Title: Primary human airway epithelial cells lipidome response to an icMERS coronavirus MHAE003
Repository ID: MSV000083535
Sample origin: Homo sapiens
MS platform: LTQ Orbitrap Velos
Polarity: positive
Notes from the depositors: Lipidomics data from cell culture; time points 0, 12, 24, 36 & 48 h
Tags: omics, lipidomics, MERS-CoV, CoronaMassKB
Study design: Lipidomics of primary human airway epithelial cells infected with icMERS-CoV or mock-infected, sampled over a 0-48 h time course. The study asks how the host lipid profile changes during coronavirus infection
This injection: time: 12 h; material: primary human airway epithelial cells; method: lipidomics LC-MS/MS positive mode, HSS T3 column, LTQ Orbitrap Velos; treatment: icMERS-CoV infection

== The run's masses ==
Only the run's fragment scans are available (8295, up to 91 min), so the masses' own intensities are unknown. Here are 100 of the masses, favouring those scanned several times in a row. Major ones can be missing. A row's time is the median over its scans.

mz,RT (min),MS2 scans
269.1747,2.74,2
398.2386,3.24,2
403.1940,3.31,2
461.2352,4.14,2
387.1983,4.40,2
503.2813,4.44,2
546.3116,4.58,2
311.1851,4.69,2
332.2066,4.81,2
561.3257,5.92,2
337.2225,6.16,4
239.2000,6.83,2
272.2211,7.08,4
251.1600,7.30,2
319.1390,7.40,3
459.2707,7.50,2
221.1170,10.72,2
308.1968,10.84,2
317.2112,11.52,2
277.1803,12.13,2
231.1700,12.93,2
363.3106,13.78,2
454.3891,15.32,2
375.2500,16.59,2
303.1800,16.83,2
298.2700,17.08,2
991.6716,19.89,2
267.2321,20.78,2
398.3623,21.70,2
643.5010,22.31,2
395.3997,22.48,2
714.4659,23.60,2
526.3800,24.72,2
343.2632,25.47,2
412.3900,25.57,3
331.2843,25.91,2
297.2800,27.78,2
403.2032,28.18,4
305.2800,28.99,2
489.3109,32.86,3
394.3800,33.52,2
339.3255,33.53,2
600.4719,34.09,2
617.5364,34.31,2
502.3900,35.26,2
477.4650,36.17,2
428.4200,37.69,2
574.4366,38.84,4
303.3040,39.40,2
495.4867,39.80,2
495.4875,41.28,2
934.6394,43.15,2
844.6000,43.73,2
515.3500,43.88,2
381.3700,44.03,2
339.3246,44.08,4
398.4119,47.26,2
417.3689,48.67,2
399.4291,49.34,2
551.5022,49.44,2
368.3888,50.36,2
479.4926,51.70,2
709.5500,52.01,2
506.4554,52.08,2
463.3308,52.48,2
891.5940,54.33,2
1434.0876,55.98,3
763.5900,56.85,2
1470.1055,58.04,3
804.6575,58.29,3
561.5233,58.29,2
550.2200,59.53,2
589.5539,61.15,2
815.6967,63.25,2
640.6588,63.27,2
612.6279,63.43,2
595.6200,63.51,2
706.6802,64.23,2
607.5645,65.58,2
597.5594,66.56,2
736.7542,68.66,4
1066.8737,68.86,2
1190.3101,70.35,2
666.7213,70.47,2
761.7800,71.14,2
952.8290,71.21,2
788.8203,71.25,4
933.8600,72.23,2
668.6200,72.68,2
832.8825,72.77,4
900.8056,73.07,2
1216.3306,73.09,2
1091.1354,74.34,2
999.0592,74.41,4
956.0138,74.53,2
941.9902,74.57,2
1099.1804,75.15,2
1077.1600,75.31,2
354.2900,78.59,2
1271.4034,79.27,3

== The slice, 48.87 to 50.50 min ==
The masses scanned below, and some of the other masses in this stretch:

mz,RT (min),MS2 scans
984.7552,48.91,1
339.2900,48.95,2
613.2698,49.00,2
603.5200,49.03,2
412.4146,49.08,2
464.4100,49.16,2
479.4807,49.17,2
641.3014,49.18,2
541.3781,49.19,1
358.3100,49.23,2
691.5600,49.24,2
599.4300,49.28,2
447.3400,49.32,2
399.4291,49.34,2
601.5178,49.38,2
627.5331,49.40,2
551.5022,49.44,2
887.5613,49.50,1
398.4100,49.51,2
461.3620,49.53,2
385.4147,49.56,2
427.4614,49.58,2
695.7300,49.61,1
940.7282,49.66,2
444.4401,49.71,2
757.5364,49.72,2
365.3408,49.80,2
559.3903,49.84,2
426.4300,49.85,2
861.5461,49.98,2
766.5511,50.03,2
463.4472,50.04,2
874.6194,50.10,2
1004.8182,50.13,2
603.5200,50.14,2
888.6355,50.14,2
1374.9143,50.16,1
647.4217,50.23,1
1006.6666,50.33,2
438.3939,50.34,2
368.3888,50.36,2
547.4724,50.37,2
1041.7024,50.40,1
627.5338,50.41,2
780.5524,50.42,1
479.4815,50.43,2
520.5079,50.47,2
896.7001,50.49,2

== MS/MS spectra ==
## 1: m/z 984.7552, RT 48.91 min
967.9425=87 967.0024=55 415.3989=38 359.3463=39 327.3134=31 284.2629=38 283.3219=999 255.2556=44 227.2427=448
Best ion formula, uncertain: C52H106NO15+. Confidence 0.77. Likely class: Glycerolipids. This scan alone may not settle the call.

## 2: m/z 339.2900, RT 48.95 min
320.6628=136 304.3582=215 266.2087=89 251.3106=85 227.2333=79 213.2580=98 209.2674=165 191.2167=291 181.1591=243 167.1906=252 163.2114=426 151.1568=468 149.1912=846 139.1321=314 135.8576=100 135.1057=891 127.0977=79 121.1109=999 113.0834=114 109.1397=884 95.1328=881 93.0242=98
Ion formula C21H39O3+; adduct and structure open. This scan alone may not settle the call. Some main peaks are unassigned, so the spectrum may be mixed.

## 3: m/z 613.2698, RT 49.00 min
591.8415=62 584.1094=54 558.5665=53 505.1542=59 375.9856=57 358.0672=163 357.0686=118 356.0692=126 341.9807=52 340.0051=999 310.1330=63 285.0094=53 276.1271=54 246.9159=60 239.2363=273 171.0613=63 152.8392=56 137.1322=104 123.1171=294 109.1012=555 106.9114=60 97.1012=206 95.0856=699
Fragments with one fitting formula: 137.1322 C10H17+, 123.1171 C9H15+, 109.1012 C8H13+, 97.1012 C7H13+, 95.0856 C7H11+.

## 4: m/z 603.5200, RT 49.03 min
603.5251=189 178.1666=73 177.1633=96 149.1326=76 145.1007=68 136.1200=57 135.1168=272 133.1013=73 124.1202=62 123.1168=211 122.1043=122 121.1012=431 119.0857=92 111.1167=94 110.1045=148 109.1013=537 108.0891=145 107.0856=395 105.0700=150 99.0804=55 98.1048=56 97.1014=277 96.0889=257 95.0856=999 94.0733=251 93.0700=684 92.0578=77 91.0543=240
Fragments with one fitting formula: 149.1326 C11H17+, 145.1007 C11H13+, 135.1168 C10H15+, 133.1013 C10H13+, 123.1168 C9H15+, 121.1012 C9H13+, 119.0857 C9H11+, 111.1167 C8H15+, 109.1013 C8H13+, 107.0856 C8H11+, 105.0700 C8H9+, 97.1014 C7H13+, 95.0856 C7H11+, 93.0700 C7H9+, 91.0543 C7H7+. Possible markers: 91.0543 (benzyl or tropylium). Tentative formulas, best first: C35H71O7+, score 0.17.

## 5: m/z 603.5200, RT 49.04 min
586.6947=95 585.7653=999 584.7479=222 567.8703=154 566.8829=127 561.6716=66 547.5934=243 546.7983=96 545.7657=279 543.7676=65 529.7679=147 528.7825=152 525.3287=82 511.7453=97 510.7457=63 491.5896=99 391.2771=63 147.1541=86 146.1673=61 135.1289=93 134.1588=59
Likely inorganic or metal-containing ion. Confidence 0.65.

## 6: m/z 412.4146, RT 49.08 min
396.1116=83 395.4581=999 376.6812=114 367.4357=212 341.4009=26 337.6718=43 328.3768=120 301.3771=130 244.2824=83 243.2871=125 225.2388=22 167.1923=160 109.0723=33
Ion formula C26H54NO2+; adduct and structure open. This scan alone may not settle the call. Some main peaks are unassigned, so the spectrum may be mixed.

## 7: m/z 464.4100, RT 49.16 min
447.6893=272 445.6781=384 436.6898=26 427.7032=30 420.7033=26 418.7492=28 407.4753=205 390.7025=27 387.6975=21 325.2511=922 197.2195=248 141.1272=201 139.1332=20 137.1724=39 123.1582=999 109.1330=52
Ion formula C29H54NO3+; adduct and structure open. This scan alone may not settle the call. Some main peaks are unassigned, so the spectrum may be mixed.

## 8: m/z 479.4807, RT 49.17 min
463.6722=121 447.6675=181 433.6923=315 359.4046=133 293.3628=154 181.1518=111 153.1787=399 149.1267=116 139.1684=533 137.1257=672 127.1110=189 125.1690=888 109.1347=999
Best ion formula, uncertain: C32H63O2+. This scan alone may not settle the call. Some main peaks are unassigned, so the spectrum may be mixed.

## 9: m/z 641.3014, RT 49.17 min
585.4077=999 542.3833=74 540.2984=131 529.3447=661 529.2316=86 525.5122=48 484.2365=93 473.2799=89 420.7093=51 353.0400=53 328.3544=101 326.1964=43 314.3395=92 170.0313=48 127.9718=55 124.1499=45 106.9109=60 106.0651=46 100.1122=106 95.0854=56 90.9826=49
Fragments with one fitting formula: 100.1122 C6H14N+, 95.0854 C7H11+.

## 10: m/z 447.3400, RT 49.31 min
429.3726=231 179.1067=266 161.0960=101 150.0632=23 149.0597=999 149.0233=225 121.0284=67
Tentative formulas, best first: C23H47N2O6+, score 0.18.

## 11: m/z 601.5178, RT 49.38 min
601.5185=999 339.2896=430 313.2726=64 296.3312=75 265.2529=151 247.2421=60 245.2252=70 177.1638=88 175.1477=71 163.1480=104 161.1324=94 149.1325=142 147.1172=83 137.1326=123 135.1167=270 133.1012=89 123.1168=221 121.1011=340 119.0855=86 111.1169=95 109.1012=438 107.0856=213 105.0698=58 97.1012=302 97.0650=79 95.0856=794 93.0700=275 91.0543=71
Likely formula C39H70O5 ([M+H-H2O]+, ion C39H69O4+). Confidence 0.82.
Peaks: m/z 601.5185 C39H69O4+ (precursor); m/z 339.2896 C21H39O3+; m/z 313.2726 C19H37O3+; m/z 265.2529 C18H33O+; m/z 247.2421 C18H31+; m/z 245.2252 C18H29+; m/z 177.1638 C13H21+; m/z 175.1477 C13H19+; m/z 163.1480 C12H19+; m/z 161.1324 C12H17+; m/z 149.1325 C11H17+; m/z 147.1172 C11H15+; m/z 137.1326 C10H17+; m/z 135.1167 C10H15+; m/z 133.1012 C10H13+; m/z 123.1168 C9H15+; m/z 121.1011 C9H13+; m/z 119.0855 C9H11+; m/z 111.1169 C8H15+; m/z 109.1012 C8H13+; m/z 107.0856 C8H11+; m/z 105.0698 C8H9+; m/z 97.1012 C7H13+; m/z 97.0650 C6H9O+; m/z 95.0856 C7H11+; m/z 93.0700 C7H9+; m/z 91.0543 C7H7+

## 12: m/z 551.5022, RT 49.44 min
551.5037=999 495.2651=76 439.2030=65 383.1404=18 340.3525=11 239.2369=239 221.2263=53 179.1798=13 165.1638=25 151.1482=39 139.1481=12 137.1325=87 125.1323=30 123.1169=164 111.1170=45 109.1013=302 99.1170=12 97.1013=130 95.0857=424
Ion formula C35H67O4+; adduct and structure open. Confidence 1.00.
Peaks: m/z 551.5037 C35H67O4+ (precursor); m/z 239.2369 C16H31O+; m/z 221.2263 C16H29+; m/z 165.1638 C12H21+; m/z 151.1482 C11H19+; m/z 137.1325 C10H17+; m/z 125.1323 C9H17+; m/z 123.1169 C9H15+; m/z 111.1170 C8H15+; m/z 109.1013 C8H13+; m/z 97.1013 C7H13+; m/z 95.0857 C7H11+

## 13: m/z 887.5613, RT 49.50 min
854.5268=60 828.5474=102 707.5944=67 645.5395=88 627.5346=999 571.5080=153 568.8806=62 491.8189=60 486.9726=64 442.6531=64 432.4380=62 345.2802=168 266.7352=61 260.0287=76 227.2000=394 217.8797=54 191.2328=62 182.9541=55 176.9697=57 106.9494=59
Likely formula C47H83O13P ([M+H]+, ion C47H84O13P+). Confidence 0.77.
Peaks: m/z 828.5474 C45H81O11P+•; m/z 645.5395 C41H74O3P+; m/z 627.5346 C41H71O4+; m/z 571.5080 C38H67O3+; m/z 345.2802 C23H37O2+; m/z 227.2000 C14H27O2+

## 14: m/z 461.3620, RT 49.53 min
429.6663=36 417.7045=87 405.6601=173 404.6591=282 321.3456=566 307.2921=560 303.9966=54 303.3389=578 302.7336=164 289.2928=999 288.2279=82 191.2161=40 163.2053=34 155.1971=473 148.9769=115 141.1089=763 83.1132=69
Ion formula C29H49O4+; adduct and structure open. This scan alone may not settle the call. Some main peaks are unassigned, so the spectrum may be mixed.

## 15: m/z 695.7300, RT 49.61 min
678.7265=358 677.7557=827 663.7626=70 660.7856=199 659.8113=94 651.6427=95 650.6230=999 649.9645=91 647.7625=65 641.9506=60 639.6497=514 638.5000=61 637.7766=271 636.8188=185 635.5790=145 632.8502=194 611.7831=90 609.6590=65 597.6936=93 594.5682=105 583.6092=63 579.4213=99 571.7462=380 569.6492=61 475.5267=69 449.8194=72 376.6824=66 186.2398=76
Likely inorganic or metal-containing ion. Confidence 0.65.

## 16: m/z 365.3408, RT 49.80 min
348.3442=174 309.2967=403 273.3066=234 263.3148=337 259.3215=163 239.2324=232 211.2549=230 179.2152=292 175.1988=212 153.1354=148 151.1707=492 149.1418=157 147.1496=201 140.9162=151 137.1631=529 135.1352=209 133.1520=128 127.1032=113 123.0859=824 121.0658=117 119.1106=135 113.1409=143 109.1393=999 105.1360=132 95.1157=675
Ion formula C24H45O2+; adduct and structure open. This scan alone may not settle the call. Some main peaks are unassigned, so the spectrum may be mixed.

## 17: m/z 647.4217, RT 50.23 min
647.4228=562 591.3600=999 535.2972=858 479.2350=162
Losses from the precursor: C4H8 to 591.3600. Tentative formulas, best first: C30H63O14+, score 0.39.

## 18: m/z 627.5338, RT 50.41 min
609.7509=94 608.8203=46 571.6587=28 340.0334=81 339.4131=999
Ion formula C41H71O4+; adduct and structure open. This scan alone may not settle the call. Some main peaks are unassigned, so the spectrum may be mixed.

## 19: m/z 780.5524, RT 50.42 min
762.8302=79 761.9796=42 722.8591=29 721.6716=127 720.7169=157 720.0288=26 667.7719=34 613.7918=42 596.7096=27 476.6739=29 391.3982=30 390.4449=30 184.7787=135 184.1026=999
Best ion formula, uncertain: C44H79NO8P+.

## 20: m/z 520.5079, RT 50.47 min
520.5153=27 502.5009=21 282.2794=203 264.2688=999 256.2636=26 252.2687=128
Cer 18:1;O2/16:0, C34H67NO3, [M+H-H2O]+; ceramide by its class-specific fragments.
Peaks: m/z 520.5153 C34H66NO2+ (precursor); m/z 282.2794 C18H36NO+; m/z 264.2688 C18H34N+; m/z 252.2687 C17H34N+

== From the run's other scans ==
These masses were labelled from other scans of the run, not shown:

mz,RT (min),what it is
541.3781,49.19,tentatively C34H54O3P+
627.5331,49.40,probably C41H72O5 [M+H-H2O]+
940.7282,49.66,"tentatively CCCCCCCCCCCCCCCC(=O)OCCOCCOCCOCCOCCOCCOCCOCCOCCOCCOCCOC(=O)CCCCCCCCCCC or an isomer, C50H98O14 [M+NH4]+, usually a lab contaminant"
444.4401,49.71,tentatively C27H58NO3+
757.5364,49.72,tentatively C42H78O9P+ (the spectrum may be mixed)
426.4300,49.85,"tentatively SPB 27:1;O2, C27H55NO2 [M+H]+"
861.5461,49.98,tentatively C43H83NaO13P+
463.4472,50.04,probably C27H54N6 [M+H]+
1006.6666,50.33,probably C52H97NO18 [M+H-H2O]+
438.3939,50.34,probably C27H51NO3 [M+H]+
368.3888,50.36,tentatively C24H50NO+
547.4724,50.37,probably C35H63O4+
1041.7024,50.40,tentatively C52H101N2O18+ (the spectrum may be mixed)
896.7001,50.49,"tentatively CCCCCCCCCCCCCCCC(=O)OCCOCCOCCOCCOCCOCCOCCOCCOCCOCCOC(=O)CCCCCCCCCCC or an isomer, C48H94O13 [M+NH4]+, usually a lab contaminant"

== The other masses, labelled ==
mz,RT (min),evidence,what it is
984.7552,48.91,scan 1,tentatively C52H106NO15+
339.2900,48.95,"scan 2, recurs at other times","probably C21H39O3+ (the spectrum may be mixed) (perhaps background, or a peak's tail)"
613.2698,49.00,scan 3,not assigned
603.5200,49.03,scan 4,not assigned
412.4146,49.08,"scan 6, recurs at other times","probably C26H54NO2+ (the spectrum may be mixed) (perhaps background, or a peak's tail)"
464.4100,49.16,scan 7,probably C29H54NO3+ (the spectrum may be mixed)
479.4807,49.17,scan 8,tentatively C32H63O2+ (the spectrum may be mixed)
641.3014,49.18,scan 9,not assigned
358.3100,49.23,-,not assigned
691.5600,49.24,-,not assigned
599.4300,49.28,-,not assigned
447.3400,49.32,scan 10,not assigned
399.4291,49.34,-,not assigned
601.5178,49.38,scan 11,probably C39H70O5 [M+H-H2O]+
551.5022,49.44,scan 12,C35H67O4+
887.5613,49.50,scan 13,probably C47H83O13P [M+H]+
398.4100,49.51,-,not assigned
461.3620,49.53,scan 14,probably C29H49O4+ (the spectrum may be mixed)
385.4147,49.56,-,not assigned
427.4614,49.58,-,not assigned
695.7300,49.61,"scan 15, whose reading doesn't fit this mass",not assigned
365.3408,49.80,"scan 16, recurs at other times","probably C24H45O2+ (the spectrum may be mixed) (perhaps background, or a peak's tail)"
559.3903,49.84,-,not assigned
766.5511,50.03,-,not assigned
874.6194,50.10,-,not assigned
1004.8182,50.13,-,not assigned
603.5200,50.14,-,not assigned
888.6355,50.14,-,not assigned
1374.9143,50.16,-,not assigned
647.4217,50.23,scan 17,not assigned
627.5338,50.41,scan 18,probably C41H71O4+ (the spectrum may be mixed)
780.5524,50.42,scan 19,tentatively C44H79NO8P+
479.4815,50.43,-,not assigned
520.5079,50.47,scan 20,"Cer 18:1;O2/16:0, C34H67NO3 [M+H-H2O]+"